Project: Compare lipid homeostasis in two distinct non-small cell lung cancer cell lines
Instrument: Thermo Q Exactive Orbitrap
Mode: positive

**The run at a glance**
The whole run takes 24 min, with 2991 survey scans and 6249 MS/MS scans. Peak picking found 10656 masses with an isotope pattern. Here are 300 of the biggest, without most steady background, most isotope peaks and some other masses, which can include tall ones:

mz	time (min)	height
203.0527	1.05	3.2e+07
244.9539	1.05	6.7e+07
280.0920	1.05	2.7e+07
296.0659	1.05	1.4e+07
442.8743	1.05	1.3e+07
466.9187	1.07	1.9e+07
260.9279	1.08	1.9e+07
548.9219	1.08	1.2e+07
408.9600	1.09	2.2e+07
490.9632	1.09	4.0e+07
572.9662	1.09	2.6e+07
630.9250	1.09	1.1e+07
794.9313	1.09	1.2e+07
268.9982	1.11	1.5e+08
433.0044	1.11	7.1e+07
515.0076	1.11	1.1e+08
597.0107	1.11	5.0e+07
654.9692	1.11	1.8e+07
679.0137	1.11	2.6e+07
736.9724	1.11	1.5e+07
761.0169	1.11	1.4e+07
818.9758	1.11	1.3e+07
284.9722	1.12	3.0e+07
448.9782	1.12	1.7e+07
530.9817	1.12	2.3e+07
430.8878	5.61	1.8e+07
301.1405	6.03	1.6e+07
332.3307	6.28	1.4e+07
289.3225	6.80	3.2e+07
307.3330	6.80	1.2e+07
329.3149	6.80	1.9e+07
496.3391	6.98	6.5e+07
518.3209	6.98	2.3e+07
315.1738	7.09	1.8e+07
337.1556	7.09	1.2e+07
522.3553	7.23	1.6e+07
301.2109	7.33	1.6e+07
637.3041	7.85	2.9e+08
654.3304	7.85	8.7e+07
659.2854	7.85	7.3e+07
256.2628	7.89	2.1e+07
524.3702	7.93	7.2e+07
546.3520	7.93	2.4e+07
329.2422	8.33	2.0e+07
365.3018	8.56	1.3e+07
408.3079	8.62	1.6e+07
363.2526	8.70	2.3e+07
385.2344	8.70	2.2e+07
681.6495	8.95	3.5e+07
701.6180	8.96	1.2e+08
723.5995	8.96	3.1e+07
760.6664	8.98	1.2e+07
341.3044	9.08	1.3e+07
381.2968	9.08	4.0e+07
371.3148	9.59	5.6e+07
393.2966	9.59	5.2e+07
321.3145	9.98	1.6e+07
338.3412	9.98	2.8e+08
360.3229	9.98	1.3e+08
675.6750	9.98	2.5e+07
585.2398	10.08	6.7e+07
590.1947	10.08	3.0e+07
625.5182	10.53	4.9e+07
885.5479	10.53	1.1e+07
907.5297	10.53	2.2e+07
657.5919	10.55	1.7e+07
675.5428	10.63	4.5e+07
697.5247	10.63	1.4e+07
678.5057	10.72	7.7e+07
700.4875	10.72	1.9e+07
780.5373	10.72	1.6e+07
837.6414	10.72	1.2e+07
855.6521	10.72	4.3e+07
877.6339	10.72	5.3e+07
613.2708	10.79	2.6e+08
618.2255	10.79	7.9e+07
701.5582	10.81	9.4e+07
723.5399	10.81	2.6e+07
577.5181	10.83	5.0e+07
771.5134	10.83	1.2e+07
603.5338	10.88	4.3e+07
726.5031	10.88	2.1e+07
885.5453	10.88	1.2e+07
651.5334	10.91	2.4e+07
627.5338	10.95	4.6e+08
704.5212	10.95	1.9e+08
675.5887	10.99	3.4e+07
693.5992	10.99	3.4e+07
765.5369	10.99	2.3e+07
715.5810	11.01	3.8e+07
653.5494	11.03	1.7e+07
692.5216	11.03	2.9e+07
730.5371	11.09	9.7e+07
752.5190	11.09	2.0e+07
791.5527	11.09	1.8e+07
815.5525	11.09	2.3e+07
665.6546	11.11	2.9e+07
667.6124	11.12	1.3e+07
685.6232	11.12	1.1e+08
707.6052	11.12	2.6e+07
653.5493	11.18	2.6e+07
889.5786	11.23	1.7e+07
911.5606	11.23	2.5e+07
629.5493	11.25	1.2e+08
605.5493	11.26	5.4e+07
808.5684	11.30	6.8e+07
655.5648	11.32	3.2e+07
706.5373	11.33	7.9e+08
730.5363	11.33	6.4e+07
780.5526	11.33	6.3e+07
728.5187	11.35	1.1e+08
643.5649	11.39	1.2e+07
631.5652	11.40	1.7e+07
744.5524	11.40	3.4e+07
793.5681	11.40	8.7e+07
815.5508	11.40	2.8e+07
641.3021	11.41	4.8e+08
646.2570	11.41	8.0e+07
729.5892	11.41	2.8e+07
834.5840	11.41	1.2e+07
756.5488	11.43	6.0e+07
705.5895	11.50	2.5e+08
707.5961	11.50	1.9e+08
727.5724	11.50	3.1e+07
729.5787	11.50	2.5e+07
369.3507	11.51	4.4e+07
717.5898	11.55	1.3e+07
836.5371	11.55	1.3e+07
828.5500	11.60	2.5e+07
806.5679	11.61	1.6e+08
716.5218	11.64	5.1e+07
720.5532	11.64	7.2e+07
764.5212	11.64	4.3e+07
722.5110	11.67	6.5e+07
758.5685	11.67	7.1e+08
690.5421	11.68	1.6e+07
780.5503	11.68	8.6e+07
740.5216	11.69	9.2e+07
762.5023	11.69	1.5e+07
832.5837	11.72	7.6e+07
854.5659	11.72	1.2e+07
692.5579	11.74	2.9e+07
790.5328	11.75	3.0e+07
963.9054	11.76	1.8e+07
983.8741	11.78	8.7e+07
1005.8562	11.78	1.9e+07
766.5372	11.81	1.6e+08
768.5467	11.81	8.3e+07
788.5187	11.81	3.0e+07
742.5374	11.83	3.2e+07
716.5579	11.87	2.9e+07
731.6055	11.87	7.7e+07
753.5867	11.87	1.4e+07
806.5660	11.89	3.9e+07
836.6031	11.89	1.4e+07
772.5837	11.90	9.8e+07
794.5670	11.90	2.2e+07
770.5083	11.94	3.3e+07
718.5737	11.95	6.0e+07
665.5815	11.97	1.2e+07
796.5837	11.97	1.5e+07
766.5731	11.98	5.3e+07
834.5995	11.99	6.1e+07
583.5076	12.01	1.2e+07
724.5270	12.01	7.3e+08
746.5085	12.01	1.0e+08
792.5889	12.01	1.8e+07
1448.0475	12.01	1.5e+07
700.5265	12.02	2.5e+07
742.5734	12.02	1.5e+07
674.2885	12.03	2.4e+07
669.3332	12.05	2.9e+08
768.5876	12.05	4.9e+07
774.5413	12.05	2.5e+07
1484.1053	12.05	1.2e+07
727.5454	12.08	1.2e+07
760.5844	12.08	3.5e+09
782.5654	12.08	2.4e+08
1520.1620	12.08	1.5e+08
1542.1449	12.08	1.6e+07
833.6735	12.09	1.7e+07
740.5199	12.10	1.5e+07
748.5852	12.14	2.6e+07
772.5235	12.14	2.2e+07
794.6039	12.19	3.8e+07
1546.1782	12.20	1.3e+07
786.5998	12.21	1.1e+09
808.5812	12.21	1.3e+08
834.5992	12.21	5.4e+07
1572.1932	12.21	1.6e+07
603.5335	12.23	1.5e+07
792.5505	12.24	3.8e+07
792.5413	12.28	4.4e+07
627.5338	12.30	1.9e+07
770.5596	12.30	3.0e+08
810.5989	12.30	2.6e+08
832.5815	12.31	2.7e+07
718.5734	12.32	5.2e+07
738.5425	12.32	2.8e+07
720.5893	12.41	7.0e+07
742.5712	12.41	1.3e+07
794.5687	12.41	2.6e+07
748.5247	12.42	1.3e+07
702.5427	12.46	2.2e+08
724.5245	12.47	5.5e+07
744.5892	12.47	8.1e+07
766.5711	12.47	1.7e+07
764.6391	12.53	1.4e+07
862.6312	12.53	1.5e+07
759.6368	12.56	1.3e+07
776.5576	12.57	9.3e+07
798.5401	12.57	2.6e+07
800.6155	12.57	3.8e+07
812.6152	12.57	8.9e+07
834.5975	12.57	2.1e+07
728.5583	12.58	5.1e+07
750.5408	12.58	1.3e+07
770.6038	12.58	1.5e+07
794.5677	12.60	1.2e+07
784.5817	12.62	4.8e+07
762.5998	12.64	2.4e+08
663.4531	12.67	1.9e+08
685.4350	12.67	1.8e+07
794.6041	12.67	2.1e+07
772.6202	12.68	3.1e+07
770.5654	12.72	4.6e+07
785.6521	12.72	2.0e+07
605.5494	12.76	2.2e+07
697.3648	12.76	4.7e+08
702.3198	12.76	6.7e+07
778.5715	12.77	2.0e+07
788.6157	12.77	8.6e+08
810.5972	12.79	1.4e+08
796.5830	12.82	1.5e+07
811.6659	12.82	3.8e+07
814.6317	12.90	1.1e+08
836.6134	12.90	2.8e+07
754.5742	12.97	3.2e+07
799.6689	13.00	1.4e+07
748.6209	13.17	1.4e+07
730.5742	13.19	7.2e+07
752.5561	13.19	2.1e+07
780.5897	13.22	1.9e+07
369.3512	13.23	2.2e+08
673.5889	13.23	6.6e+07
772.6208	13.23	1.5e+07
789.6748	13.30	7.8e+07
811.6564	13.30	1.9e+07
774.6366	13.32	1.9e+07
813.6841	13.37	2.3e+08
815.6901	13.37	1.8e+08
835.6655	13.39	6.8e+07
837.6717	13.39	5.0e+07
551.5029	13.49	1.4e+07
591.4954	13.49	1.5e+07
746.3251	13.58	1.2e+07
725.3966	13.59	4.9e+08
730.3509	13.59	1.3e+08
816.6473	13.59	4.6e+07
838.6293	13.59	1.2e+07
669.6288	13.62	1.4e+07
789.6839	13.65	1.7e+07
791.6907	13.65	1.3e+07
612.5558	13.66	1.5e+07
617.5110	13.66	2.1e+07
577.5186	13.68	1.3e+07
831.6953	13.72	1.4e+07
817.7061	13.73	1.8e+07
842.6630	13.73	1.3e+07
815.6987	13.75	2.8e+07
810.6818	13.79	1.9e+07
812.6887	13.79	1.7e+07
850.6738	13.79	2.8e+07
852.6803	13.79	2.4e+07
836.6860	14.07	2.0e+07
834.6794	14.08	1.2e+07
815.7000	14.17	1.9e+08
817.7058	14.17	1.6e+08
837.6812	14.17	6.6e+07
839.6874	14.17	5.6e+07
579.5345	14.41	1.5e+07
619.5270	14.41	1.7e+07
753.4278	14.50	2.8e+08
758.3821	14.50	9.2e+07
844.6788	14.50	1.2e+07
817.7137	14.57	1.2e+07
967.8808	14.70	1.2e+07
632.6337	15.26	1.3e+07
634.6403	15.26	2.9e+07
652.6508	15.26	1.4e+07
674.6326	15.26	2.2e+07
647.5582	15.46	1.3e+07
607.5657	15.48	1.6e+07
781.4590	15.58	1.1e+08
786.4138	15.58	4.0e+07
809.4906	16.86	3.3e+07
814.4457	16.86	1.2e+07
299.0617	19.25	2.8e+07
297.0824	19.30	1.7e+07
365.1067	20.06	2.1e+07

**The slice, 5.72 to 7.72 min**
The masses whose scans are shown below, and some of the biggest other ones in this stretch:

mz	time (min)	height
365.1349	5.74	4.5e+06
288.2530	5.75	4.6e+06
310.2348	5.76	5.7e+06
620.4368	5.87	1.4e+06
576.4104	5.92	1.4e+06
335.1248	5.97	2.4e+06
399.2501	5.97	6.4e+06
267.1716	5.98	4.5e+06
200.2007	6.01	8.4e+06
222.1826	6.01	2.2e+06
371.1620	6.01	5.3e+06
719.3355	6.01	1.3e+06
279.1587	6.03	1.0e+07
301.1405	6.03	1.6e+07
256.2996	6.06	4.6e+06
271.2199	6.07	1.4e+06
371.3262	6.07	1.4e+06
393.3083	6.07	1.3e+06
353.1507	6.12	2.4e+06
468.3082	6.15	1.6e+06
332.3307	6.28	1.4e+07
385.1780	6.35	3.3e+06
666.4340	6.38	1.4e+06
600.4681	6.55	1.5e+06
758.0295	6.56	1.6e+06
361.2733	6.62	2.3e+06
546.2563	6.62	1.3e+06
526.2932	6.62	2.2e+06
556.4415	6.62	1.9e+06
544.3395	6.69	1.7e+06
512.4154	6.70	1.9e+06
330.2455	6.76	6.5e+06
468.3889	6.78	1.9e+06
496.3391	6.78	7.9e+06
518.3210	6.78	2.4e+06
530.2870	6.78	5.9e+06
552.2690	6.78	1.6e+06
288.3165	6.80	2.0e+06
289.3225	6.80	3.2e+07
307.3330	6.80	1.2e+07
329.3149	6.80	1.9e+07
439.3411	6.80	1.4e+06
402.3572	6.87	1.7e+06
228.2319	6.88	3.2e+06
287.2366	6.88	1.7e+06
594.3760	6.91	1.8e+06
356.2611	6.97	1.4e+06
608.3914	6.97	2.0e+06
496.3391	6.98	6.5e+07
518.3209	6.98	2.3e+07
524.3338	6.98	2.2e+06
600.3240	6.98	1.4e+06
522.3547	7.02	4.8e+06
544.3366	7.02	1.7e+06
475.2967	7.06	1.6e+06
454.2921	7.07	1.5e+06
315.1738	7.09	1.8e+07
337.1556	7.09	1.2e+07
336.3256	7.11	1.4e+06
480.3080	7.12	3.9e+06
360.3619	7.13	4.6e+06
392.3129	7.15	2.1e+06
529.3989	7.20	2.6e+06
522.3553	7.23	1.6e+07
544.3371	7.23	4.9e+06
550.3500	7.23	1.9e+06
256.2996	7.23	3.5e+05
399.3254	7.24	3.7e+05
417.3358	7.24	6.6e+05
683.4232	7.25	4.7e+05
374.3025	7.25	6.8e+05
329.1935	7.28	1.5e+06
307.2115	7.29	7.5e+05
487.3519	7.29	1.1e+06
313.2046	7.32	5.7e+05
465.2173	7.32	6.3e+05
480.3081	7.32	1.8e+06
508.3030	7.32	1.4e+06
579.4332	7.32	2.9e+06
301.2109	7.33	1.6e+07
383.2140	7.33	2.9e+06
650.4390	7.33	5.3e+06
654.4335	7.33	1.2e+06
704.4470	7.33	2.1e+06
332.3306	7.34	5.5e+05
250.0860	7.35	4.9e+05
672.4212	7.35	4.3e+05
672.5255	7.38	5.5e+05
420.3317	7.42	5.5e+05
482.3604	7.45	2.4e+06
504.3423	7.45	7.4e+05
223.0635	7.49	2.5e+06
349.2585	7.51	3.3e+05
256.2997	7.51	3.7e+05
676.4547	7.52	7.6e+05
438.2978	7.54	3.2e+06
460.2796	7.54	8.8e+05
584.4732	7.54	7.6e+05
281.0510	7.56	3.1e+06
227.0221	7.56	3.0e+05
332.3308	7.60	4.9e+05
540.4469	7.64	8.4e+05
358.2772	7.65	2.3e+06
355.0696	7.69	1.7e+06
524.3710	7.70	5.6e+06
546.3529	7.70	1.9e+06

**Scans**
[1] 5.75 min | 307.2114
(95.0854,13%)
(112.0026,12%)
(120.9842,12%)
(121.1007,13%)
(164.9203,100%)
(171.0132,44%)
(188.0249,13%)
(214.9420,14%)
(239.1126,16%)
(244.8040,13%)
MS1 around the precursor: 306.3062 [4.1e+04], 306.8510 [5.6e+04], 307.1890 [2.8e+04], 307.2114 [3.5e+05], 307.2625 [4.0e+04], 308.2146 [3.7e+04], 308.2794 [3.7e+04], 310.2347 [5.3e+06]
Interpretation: Small ions: 95.0854 C7H11+. No formula scored well. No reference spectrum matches.

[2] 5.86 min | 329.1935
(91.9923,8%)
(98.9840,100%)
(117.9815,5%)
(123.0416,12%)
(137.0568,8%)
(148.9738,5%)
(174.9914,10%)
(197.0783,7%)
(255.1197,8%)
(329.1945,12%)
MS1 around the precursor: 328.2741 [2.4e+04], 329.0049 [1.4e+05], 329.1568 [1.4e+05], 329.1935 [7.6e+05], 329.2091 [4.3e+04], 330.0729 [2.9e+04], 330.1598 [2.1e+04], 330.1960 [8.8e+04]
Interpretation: Tentative formulas, best first: C15H30NaO6+ 0.20. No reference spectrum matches.

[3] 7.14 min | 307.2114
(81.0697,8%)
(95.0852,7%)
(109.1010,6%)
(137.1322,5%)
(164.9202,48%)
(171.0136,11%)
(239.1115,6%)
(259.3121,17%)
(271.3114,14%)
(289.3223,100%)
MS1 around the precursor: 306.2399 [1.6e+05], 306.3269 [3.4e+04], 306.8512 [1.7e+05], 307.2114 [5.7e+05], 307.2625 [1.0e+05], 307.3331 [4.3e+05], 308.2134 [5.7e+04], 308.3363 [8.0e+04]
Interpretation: Small ions: 95.0852 C7H11+, 81.0697 C6H9+. No formula scored well. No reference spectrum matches. The spectrum may be mixed.

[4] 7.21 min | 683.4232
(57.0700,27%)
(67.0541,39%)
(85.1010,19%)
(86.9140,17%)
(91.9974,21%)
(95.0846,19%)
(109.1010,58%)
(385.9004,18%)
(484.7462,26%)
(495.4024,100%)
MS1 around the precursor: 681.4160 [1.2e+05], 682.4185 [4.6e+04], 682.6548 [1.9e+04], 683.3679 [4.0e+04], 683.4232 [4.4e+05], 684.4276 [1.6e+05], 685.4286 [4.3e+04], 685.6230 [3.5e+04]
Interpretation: Small ions: 109.1010 C8H13+, 85.1010 C6H13+, 67.0541 C5H7+, 57.0700 C4H9+. Tentative formulas, best first: C32H64N2O11P+ 0.21. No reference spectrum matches.

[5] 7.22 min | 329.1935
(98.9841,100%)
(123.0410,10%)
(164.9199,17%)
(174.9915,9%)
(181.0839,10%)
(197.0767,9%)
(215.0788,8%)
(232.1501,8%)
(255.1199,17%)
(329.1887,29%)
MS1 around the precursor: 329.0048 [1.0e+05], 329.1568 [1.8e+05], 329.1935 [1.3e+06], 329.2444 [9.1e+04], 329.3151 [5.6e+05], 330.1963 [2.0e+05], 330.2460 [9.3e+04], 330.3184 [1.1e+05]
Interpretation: Tentative formulas, best first: C15H30NaO6+ 0.14. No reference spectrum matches.

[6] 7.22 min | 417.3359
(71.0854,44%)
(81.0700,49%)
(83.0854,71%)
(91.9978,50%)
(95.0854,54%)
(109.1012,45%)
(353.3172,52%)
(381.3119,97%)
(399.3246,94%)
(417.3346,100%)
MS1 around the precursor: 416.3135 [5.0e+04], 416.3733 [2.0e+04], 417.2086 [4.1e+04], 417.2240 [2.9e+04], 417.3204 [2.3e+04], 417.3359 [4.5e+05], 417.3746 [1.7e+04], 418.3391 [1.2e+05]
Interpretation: Composition C27H45O3+; not identified further. (p = 0.92). Likely class: Steroids and steroid derivatives.
Annotated peaks:
- 71.0854: C5H11+
- 81.0700: C6H9+
- 83.0854: C6H11+
- 95.0854: C7H11+
- 109.1012: C8H13+
- 399.3246: C27H43O2+ (H2O lost)
- 417.3346: precursor
Structure candidates for C27H44O3 [M+H]+, most likely first:
- 0.22 Calcitriol, C=C1C(=CC=C2CCCC3(C)C2CCC3C(C)CCCC(C)(C)O)CC(O)CC1O
- 0.16 Secalciferol, C=C1CCC(O)CC1=CC=C1CCCC2(C)C1CCC2C(C)CCC(O)C(C)(C)O
- 0.13 C=C1CCC(O)C(O)C1=CC=C1CCCC2(C)C1CCC2C(C)CCCC(C)(C)O
- 0.10 Tacalcitol, C=C1C(=CC=C2CCCC3(C)C2CCC3C(C)CCC(O)C(C)C)CC(O)CC1O
- 0.04 CC(C)CCCC(C)C1CCC2C3=CC(=O)C4CC(O)C(O)CC4(C)C3CCC21C
- 0.35 something else

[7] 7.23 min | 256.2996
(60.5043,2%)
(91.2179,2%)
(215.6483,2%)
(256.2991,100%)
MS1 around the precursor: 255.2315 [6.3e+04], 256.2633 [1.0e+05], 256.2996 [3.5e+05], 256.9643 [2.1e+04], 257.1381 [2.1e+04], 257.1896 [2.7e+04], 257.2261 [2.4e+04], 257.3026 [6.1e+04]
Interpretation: Composition C17H38N+; not identified further. A better scan would help confirm this.

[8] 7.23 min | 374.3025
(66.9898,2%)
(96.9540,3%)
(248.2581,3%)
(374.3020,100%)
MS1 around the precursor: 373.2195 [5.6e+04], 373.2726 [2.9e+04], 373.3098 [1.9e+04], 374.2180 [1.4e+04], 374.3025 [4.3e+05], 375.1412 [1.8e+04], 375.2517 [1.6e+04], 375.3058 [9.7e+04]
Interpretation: Composition C22H41NNaO2+; not identified further. This ion alone may not settle the call.

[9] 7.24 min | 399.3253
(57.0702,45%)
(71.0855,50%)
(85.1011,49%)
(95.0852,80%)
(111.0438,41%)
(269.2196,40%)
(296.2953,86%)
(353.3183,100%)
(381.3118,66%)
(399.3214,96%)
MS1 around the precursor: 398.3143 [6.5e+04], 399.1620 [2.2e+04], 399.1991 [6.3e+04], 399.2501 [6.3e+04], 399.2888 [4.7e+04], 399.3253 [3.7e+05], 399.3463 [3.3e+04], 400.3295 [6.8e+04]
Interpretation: Elutes with scan 6, which has this ion among its fragments, so it may be a piece formed before the scan. From this scan alone: Small ions: 111.0438 C6H7O2+, 95.0852 C7H11+, 85.1011 C6H13+, 71.0855 C5H11+, 57.0702 C4H9+. No formula scored well. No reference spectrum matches.

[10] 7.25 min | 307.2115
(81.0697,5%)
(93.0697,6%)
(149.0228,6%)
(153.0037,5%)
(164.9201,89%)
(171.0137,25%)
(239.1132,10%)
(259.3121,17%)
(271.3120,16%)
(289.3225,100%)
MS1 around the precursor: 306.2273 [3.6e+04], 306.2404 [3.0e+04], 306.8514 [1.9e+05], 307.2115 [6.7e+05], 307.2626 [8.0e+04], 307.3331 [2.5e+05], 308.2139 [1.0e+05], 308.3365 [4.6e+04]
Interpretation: Small ions: 93.0697 C7H9+, 81.0697 C6H9+. No formula scored well. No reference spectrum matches.

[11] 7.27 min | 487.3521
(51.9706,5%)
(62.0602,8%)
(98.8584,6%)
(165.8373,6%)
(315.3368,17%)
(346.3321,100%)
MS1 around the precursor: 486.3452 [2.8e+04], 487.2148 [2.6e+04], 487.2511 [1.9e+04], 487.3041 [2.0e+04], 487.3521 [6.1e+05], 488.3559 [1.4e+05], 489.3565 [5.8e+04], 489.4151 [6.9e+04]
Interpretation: Small ions: 62.0602 C2H8NO+. Tentative formulas, best first: C29H47N2O4+ 0.66. The first would be C29H46N2O4 as [M+H]+. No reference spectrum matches.

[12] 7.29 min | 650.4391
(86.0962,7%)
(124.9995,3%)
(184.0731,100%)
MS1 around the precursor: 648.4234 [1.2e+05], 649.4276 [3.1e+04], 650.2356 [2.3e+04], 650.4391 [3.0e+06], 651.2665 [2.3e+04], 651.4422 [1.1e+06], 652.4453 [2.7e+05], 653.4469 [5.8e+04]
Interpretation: A weak lead: PC 25:1;O, C33H65NO9P, [M]+. (p = 0.70).
Annotated peaks:
- 86.0962: C5H12N+
- 184.0731: C5H15NO4P+

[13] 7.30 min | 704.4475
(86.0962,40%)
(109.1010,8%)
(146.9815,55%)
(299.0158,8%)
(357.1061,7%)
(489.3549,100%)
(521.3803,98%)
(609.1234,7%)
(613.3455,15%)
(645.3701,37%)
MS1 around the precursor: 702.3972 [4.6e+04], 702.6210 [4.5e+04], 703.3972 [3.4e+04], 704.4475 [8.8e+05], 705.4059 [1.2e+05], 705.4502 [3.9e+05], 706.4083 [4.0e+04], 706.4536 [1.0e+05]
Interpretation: Small ions: 109.1010 C8H13+, 86.0962 C5H12N+. No formula scored well. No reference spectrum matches.

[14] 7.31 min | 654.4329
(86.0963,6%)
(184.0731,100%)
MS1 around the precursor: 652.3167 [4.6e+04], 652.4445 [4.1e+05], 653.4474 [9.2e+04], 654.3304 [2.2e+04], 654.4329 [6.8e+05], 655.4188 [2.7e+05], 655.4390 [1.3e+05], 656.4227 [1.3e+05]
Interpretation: Tentative composition C32H65NO10P+. (p = 0.67).
Annotated peaks:
- 86.0963: C5H12N+
- 184.0731: C5H15NO4P+

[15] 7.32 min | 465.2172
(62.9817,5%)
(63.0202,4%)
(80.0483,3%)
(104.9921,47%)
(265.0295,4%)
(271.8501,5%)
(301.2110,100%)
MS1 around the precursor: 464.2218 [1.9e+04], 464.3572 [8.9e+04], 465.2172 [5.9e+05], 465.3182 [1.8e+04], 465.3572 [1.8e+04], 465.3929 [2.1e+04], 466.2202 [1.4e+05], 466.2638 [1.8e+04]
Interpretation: Tentative formulas, best first: C25H32F3N2OS+ 0.53. The first would be C25H31F3N2OS as [M+H]+. Assuming C25H32F3N2OS+: fragments: 265.0295 C14H8F3S+, 104.9921 C2H2FN2S+. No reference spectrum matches.

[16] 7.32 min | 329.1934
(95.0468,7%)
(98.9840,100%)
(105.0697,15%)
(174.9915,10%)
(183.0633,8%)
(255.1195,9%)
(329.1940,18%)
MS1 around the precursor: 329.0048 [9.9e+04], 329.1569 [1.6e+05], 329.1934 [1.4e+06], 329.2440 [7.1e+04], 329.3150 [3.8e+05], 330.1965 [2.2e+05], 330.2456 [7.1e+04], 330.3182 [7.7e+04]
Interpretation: Small ions: 105.0697 C8H9+. Tentative formulas, best first: C15H30NaO6+ 0.30. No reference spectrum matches.

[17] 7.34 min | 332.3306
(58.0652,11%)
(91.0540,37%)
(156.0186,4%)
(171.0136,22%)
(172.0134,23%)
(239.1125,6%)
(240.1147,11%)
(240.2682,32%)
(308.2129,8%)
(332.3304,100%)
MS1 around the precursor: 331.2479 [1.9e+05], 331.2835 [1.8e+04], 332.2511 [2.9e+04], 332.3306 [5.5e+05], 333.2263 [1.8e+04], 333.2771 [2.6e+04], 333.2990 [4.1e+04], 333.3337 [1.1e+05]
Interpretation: Tentatively Benzyl-dimethyl-tetradecylammonium, CCCCCCCCCCCCCC[N+](C)(C)Cc1ccccc1 or a related isomer (C23H42N, [M]+). (p = 0.62). Likely class: Benzene and substituted derivatives.
Annotated peaks:
- 58.0652: C3H8N+
- 91.0540: C7H7+
- 240.2682: C16H34N+ (C7H8 lost)
- 332.3304: precursor

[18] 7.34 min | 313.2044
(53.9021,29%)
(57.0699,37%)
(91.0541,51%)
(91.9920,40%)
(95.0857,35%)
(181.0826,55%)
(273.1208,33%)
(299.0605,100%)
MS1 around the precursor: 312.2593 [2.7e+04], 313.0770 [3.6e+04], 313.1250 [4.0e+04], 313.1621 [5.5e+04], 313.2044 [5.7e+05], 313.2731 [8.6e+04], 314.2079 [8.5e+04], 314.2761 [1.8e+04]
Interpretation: Reads as siloxane background ion. A better scan would help confirm this. (p = 0.93)

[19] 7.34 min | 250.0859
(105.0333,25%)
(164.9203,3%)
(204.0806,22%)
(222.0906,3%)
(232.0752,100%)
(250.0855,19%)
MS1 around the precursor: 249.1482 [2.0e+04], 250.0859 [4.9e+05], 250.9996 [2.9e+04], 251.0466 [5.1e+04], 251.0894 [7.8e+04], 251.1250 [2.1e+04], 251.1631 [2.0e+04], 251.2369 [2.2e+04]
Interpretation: Tentatively 2-Cyano-3,3-diphenylacrylic acid, N#CC(C(=O)O)=C(c1ccccc1)c1ccccc1 (C16H11NO2, [M+H]+). (p = 0.68).
Annotated peaks:
- 105.0333: C7H5O+ (C9H7NO lost)
- 204.0806: C15H10N+ (CH2O2 lost)
- 232.0752: C16H10NO+ (H2O lost)
- 250.0855: precursor
Structure candidates for C16H11NO2 [M+H]+, most likely first:
- 0.68 2-Cyano-3,3-diphenylacrylic acid, N#CC(C(=O)O)=C(c1ccccc1)c1ccccc1
- 0.32 something else

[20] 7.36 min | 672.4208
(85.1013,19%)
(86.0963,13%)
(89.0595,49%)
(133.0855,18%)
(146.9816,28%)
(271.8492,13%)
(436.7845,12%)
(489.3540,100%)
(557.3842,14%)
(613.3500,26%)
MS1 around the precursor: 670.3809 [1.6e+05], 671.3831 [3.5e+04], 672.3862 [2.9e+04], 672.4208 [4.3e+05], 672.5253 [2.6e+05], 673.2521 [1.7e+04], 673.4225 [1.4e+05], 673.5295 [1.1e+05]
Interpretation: A weak lead: PC 25:1;O, C33H64NO9P, [M+Na]+. (p = 0.64).
Annotated peaks:
- 85.1013: C6H13+
- 86.0963: C5H12N+
- 146.9816: C2H5NaO4P+
- 489.3540: C28H50NaO5+ (C5H14NO4P lost)
- 557.3842: C30H56NO6P+•

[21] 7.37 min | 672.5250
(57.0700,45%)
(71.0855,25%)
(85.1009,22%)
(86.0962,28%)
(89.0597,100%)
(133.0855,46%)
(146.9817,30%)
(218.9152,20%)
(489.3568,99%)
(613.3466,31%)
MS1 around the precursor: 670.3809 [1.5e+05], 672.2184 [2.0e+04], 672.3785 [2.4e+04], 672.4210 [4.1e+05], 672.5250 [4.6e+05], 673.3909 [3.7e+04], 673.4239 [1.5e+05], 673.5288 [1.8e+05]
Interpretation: Tentative composition C34H74NO11+. (p = 0.71).
Annotated peaks:
- 57.0700: C4H9+
- 71.0855: C5H11+
- 85.1009: C6H13+
- 89.0597: C4H9O2+
- 133.0855: C6H13O3+

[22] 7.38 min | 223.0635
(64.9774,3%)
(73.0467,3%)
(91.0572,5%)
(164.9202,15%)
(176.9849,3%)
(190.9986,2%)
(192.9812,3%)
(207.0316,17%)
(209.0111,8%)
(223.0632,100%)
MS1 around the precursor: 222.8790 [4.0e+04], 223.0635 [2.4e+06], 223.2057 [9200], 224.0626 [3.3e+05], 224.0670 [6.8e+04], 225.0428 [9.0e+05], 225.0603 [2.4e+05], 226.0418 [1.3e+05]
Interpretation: Reads as siloxane background ion. (p = 0.95)

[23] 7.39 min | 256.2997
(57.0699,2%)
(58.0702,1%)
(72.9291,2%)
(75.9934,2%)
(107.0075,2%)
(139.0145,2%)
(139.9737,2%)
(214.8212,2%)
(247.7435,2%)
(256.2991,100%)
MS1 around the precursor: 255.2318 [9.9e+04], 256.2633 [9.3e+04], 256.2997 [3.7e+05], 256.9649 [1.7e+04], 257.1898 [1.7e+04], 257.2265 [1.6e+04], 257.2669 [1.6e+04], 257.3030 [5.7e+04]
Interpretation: Tentative composition C17H38N+.

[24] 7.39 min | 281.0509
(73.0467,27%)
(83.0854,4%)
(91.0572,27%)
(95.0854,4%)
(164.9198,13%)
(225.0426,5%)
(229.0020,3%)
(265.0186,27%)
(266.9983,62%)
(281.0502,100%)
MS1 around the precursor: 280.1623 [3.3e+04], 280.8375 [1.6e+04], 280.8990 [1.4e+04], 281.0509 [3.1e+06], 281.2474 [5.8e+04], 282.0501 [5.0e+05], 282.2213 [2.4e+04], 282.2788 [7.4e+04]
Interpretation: Reads as siloxane background ion. (p = 0.95)

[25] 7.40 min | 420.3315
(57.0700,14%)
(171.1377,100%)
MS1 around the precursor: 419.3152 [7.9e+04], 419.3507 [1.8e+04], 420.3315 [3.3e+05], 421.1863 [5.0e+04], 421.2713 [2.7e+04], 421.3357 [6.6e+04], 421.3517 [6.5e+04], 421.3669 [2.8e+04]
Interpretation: [M+NH4]+ of C22H42O6, probably Triethylene glycol bis(2-ethylhexanoate), CCCCC(CC)C(=O)OCCOCCOCCOC(=O)C(CC)CCCC. (p = 0.86).
Annotated peaks:
- 57.0700: C4H9+ from *CCCC
- 171.1377: C10H19O2+ from *CCOC(=O)C(CC)CCCC
Structure candidates for C22H42O6 [M+NH4]+, most likely first:
- 0.86 Triethylene glycol bis(2-ethylhexanoate), CCCCC(CC)C(=O)OCCOCCOCCOC(=O)C(CC)CCCC
- 0.14 something else

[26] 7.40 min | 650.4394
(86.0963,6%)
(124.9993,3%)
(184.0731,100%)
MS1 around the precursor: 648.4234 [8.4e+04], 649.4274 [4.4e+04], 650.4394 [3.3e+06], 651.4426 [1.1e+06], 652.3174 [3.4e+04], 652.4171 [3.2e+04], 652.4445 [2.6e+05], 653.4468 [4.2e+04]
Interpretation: Comes out with scan 20, and the two masses fit one molecule, C33H64NO9P, as [M+Na]+ there and [M+H]+ here. From this scan alone: A weak lead: PC 25:1;O, C33H65NO9P, [M]+. (p = 0.70).
Annotated peaks:
- 86.0963: C5H12N+
- 184.0731: C5H15NO4P+

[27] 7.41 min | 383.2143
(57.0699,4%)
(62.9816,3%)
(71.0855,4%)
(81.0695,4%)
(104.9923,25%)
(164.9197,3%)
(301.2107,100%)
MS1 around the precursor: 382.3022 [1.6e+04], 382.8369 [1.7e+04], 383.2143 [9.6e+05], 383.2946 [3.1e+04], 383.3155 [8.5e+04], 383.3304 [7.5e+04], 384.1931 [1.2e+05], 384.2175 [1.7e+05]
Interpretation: Tentative formulas, best first: C17H32N2NaO6+ 0.08. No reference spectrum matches.

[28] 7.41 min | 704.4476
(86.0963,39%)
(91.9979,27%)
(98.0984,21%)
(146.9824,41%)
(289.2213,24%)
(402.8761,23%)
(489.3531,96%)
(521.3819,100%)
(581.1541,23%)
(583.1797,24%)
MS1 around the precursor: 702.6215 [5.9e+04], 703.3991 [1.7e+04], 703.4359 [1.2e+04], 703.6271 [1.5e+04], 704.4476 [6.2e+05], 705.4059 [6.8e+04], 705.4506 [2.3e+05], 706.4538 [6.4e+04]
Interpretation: Small ions: 86.0963 C5H12N+. No formula scored well. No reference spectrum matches.

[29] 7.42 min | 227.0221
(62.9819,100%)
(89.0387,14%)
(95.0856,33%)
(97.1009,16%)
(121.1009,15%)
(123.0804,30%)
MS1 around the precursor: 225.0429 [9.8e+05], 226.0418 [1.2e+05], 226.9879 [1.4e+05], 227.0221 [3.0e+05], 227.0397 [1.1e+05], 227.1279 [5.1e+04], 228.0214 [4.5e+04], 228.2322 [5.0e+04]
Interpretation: Small ions: 89.0387 C7H5+. No formula scored well. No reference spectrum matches. The spectrum may be mixed.

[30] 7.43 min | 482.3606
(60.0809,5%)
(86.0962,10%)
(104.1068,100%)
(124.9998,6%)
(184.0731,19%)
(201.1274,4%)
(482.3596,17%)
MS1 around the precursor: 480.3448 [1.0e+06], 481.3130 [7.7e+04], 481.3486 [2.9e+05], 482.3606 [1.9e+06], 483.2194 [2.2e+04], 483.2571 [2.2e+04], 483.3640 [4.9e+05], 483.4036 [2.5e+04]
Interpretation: [M+H]+ of LPC O-16:0, C24H52NO6P; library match, given at the level the spectrum supports.
Annotated peaks:
- 60.0809: C3H10N+
- 86.0962: C5H12N+
- 104.1068: C5H14NO+
- 124.9998: C2H6O4P+
- 184.0731: C5H15NO4P+
- 482.3596: precursor

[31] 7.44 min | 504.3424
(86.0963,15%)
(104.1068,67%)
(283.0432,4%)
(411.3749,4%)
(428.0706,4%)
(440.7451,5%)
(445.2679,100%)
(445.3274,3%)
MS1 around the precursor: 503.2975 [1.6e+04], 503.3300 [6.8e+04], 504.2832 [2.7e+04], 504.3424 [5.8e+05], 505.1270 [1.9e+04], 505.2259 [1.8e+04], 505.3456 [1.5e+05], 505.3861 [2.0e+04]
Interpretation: Appears at about the same time as scan 30, and the two masses fit one molecule, C24H52NO6P, as [M+H]+ there and [M+Na]+ here. A weak lead: LPC O-16:0, C24H52NO6P, [M+Na]+. (p = 0.63).
Annotated peaks:
- 86.0963: C5H12N+
- 104.1068: C5H14NO+
- 445.2679: C21H43NaO6P+ (C3H9N lost)

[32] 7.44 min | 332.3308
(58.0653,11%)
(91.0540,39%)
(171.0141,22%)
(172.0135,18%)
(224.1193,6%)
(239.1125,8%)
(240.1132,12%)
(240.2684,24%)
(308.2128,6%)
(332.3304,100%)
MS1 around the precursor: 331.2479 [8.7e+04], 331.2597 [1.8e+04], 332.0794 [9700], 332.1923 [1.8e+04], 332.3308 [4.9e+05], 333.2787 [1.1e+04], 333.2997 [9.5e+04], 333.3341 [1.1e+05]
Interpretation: Tentatively Benzyl-dimethyl-tetradecylammonium, CCCCCCCCCCCCCC[N+](C)(C)Cc1ccccc1 or a related isomer (C23H42N, [M]+).

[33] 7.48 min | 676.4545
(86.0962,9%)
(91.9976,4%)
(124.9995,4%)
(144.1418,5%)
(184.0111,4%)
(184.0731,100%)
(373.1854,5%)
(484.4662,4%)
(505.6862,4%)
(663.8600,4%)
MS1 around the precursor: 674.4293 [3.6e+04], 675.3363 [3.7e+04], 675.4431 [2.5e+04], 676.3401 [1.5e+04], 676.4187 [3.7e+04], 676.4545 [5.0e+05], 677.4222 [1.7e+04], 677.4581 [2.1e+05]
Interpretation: Tentative composition C35H67NO9P+. (p = 0.74). Likely class: Glycerophospholipids.
Annotated peaks:
- 86.0962: C5H12N+
- 124.9995: C2H6O4P+
- 184.0731: C5H15NO4P+

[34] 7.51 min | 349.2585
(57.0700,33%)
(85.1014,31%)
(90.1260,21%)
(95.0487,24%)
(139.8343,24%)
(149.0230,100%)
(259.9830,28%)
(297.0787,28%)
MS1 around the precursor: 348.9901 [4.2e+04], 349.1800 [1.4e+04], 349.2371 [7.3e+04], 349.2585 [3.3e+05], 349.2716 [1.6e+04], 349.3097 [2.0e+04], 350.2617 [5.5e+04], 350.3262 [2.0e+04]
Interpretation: Tentative composition C18H37O6+.

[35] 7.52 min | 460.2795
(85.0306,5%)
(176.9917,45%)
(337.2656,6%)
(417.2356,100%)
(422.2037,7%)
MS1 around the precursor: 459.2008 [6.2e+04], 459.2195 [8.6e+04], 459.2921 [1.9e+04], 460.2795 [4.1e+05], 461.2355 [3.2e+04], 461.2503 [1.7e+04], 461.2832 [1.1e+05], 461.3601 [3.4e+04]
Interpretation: A weak lead: LPE O-16:1, C21H44NO6P, [M+Na]+. (p = 0.53).
Annotated peaks:
- 176.9917: C3H7NaO5P+
- 417.2356: C19H39NaO6P+ (C2H5N lost)

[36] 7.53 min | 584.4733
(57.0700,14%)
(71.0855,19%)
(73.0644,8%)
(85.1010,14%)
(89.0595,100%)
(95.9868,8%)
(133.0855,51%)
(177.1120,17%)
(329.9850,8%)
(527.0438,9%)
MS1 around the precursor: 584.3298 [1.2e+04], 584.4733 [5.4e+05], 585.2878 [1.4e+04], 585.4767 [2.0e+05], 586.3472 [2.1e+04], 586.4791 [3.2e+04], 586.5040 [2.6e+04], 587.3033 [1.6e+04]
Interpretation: Tentatively CCCCCCCCCCCCCCOCCOCCOCCOCCOCCOCCOCCOCCO or a related isomer (C30H62O9, [M+NH4]+). (p = 0.59). Likely class: Organooxygen compounds.
Annotated peaks:
- 57.0700: C4H9+
- 71.0855: C5H11+
- 73.0644: C4H9O+
- 85.1010: C6H13+
- 89.0595: C4H9O2+
- 133.0855: C6H13O3+
- 177.1120: C8H17O4+

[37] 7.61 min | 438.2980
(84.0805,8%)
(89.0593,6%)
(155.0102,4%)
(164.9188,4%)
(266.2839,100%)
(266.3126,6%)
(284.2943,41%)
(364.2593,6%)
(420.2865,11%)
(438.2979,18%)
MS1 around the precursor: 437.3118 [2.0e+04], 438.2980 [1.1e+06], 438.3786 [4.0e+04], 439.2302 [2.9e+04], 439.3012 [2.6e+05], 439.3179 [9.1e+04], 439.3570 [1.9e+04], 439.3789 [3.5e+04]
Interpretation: Comes out with scan 35, and together they fit one molecule, C21H44NO6P, as [M+Na]+ there and [M+H]+ here. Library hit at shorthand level: LPE O-16:1 | C21H44NO6P | [M+H]+.
Annotated peaks:
- 84.0805: C5H10N+
- 155.0102: C3H8O5P+
- 266.2839: C18H36N+ (C3H9O6P lost)
- 284.2943: C18H38NO+ (C3H7O5P lost)
- 364.2593: C18H39NO4P+ (C3H6O2 lost)
- 420.2865: C21H43NO5P+ (H2O lost)
- 438.2979: precursor

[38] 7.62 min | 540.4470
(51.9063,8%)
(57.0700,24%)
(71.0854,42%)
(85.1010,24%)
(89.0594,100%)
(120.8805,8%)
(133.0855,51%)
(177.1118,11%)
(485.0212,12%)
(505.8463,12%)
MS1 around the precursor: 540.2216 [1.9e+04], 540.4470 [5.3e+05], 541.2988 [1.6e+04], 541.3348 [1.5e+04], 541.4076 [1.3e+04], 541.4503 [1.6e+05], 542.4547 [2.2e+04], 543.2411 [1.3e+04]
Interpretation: Tentatively CCCCCCCCCCCCCCOCCOCCOCCOCCOCCOCCOCCO or a related isomer (C28H58O8, [M+NH4]+). (p = 0.58). Likely class: Organooxygen compounds.
Annotated peaks:
- 57.0700: C4H9+
- 71.0854: C5H11+
- 85.1010: C6H13+

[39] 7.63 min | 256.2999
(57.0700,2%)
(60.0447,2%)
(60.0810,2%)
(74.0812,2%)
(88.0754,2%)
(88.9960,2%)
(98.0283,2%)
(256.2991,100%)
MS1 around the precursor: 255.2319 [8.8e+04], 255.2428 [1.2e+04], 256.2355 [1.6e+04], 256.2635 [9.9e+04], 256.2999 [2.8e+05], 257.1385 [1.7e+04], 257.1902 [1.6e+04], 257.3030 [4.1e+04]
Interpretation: Composition C17H38N+; not identified further.

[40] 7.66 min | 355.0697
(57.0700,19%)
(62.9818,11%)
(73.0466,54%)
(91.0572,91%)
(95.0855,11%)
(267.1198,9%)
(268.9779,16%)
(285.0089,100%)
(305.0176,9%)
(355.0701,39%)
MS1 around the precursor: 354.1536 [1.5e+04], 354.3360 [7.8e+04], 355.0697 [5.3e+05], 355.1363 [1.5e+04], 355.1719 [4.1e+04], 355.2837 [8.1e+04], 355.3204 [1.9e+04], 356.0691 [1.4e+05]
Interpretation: Reads as siloxane background ion. (p = 0.95)

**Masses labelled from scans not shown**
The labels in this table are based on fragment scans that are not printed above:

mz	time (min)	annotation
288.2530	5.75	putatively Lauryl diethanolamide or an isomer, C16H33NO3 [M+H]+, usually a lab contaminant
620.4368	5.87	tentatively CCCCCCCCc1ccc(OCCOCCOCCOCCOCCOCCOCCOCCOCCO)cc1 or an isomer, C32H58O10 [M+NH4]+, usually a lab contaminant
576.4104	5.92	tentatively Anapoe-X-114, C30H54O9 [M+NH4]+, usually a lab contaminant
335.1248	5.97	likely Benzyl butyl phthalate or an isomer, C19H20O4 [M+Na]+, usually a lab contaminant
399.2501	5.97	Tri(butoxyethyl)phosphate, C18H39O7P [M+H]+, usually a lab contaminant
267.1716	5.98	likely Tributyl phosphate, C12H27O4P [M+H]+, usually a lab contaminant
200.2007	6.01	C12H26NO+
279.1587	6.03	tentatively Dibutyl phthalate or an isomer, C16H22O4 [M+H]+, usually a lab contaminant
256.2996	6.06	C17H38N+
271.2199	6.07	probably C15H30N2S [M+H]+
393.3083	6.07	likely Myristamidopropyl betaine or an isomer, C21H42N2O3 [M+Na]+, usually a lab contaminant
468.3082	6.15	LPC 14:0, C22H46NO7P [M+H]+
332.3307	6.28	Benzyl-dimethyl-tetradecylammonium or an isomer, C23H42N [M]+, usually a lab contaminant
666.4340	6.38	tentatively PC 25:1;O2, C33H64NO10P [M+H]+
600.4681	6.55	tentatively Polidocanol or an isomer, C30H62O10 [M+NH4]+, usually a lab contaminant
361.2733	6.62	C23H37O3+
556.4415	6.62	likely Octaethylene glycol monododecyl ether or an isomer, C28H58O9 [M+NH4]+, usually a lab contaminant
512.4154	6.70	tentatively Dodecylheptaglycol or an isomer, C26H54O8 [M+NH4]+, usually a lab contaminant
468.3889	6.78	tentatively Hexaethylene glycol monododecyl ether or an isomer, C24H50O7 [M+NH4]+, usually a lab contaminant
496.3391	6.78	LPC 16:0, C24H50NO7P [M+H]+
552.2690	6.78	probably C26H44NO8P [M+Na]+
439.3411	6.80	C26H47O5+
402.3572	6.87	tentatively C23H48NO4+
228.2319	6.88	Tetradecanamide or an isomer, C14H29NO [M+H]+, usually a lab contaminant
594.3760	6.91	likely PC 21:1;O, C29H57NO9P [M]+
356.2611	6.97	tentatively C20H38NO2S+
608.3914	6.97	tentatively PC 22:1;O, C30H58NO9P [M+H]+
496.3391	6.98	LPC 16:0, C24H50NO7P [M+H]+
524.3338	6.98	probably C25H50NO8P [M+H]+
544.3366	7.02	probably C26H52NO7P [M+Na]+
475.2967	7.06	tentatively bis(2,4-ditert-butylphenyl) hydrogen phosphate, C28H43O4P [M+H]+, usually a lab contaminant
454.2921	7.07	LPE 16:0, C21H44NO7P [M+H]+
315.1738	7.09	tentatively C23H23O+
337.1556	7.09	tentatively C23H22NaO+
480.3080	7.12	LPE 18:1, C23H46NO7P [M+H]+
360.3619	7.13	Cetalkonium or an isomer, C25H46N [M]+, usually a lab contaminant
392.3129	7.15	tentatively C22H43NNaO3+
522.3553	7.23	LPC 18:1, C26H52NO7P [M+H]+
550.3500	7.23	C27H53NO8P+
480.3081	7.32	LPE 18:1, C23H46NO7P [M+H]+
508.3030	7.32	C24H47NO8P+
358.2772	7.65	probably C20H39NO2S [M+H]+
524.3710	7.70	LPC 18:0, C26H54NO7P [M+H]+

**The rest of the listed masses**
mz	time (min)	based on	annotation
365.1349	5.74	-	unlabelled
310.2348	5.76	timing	probably [M+Na]+ of the molecule that gives 288.2530 (putatively Lauryl diethanolamide or an isomer), usually a lab contaminant
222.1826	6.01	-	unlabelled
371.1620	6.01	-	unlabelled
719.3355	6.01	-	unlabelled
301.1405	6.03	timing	probably [M+Na]+ of the molecule that gives 279.1587 (tentatively Dibutyl phthalate or an isomer), usually a lab contaminant
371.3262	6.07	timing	probably [M+H]+ of the molecule that gives 393.3083 (likely Myristamidopropyl betaine or an isomer), usually a lab contaminant
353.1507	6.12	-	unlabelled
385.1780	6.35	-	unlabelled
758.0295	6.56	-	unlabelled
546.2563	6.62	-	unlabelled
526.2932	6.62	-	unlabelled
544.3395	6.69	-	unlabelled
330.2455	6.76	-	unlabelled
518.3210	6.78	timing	probably [M+Na]+ of the molecule that gives 496.3391 (LPC 16:0)
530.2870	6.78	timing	probably [M+H]+ of the molecule that gives 552.2690 (C26H44NO8P)
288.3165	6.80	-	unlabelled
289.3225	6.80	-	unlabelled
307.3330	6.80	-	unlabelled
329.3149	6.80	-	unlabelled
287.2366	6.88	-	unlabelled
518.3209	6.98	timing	probably [M+Na]+ of the molecule that gives 496.3391 (LPC 16:0)
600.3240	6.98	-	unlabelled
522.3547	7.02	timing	probably [M+H]+ of the molecule that gives 544.3366 (C26H52NO7P)
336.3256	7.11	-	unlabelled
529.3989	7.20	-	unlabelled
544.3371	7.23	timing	probably [M+Na]+ of the molecule that gives 522.3553 (LPC 18:1)
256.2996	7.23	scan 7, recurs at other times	probably C17H38N+ (perhaps background, or a peak's tail)
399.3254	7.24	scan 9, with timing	probably an in-source fragment of the molecule that gives 417.3358 (C27H45O3+)
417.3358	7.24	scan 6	C27H45O3+
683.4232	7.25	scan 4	unlabelled
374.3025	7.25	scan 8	probably C22H41NNaO2+
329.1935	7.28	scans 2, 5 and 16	unlabelled
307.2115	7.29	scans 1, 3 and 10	unlabelled
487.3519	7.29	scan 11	unlabelled
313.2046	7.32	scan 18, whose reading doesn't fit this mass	unlabelled
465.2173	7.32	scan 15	unlabelled
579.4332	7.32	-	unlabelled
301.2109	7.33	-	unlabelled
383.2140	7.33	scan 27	unlabelled
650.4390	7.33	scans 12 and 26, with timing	tentatively PC 25:1;O, C33H65NO9P [M]+, though it may just be [M+H]+ of the molecule that gives 672.4212 (tentatively PC 25:1;O)
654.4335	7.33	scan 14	tentatively C32H65NO10P+
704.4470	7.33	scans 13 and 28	unlabelled
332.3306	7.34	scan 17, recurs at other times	tentatively Benzyl-dimethyl-tetradecylammonium or an isomer, C23H42N [M]+, usually a lab contaminant (perhaps background, or a peak's tail)
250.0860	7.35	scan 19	tentatively 2-Cyano-3,3-diphenylacrylic acid, C16H11NO2 [M+H]+
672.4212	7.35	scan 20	tentatively PC 25:1;O, C33H64NO9P [M+Na]+
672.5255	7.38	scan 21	tentatively C34H74NO11+
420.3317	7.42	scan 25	likely Triethylene glycol bis(2-ethylhexanoate), C22H42O6 [M+NH4]+, usually a lab contaminant
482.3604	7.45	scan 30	putatively LPC O-16:0, C24H52NO6P [M+H]+
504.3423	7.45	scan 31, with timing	probably [M+Na]+ of the molecule that gives 482.3604 (putatively LPC O-16:0)
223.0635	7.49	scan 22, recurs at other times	probably a siloxane background ion (perhaps background, or a peak's tail)
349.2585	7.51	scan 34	tentatively C18H37O6+
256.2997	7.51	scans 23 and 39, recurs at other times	tentatively C17H38N+ (perhaps background, or a peak's tail)
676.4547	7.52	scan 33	tentatively C35H67NO9P+
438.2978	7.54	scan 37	putatively LPE O-16:1, C21H44NO6P [M+H]+
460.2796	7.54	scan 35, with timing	probably [M+Na]+ of the molecule that gives 438.2978 (putatively LPE O-16:1)
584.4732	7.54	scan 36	tentatively CCCCCCCCCCCCCCOCCOCCOCCOCCOCCOCCOCCOCCO or an isomer, C30H62O9 [M+NH4]+, usually a lab contaminant
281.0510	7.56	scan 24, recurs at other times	probably a siloxane background ion (perhaps background, or a peak's tail)
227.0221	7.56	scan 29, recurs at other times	unlabelled (perhaps background, or a peak's tail)
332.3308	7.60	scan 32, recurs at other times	tentatively Benzyl-dimethyl-tetradecylammonium or an isomer, C23H42N [M]+, usually a lab contaminant (perhaps background, or a peak's tail)
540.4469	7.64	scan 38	tentatively CCCCCCCCCCCCCCOCCOCCOCCOCCOCCOCCOCCO or an isomer, C28H58O8 [M+NH4]+, usually a lab contaminant
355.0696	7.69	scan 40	probably a siloxane background ion
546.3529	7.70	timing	probably [M+Na]+ of the molecule that gives 524.3710 (LPC 18:0)

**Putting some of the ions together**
- At 5.75 min, 2 masses probably come from one molecule, putatively Lauryl diethanolamide or an isomer (C16H33NO3), usually a lab contaminant: 288.2530 [M+H]+ and 310.2348 [M+Na]+.
- At 6.03 min, 2 masses probably come from one molecule, tentatively Dibutyl phthalate or an isomer (C16H22O4), usually a lab contaminant: 279.1587 [M+H]+ and 301.1405 [M+Na]+.
- At 6.07 min, 2 masses probably come from one molecule, likely Myristamidopropyl betaine or an isomer (C21H42N2O3), usually a lab contaminant: 393.3083 [M+Na]+ and 371.3262 [M+H]+.
- At 6.78 min, 2 masses probably come from one molecule, LPC 16:0 (C24H50NO7P): 496.3391 [M+H]+ and 518.3210 [M+Na]+.
- At 6.78 min, 2 masses probably come from one molecule, C26H44NO8P: 552.2690 [M+Na]+ and 530.2870 [M+H]+.
- At 6.98 min, 2 masses probably come from one molecule, LPC 16:0 (C24H50NO7P): 496.3391 [M+H]+ and 518.3209 [M+Na]+.
- At 7.02 min, 2 masses probably come from one molecule, C26H52NO7P: 544.3366 [M+Na]+ and 522.3547 [M+H]+.
- At 7.23 min, 2 masses probably come from one molecule, LPC 18:1 (C26H52NO7P): 522.3553 [M+H]+ and 544.3371 [M+Na]+.
- At 7.45 min, 2 masses probably come from one molecule, putatively LPC O-16:0 (C24H52NO6P): 482.3604 [M+H]+ and 504.3423 [M+Na]+.
- At 7.54 min, 2 masses probably come from one molecule, putatively LPE O-16:1 (C21H44NO6P): 438.2978 [M+H]+ and 460.2796 [M+Na]+.
- At 7.70 min, 2 masses probably come from one molecule, LPC 18:0 (C26H54NO7P): 524.3710 [M+H]+ and 546.3529 [M+Na]+.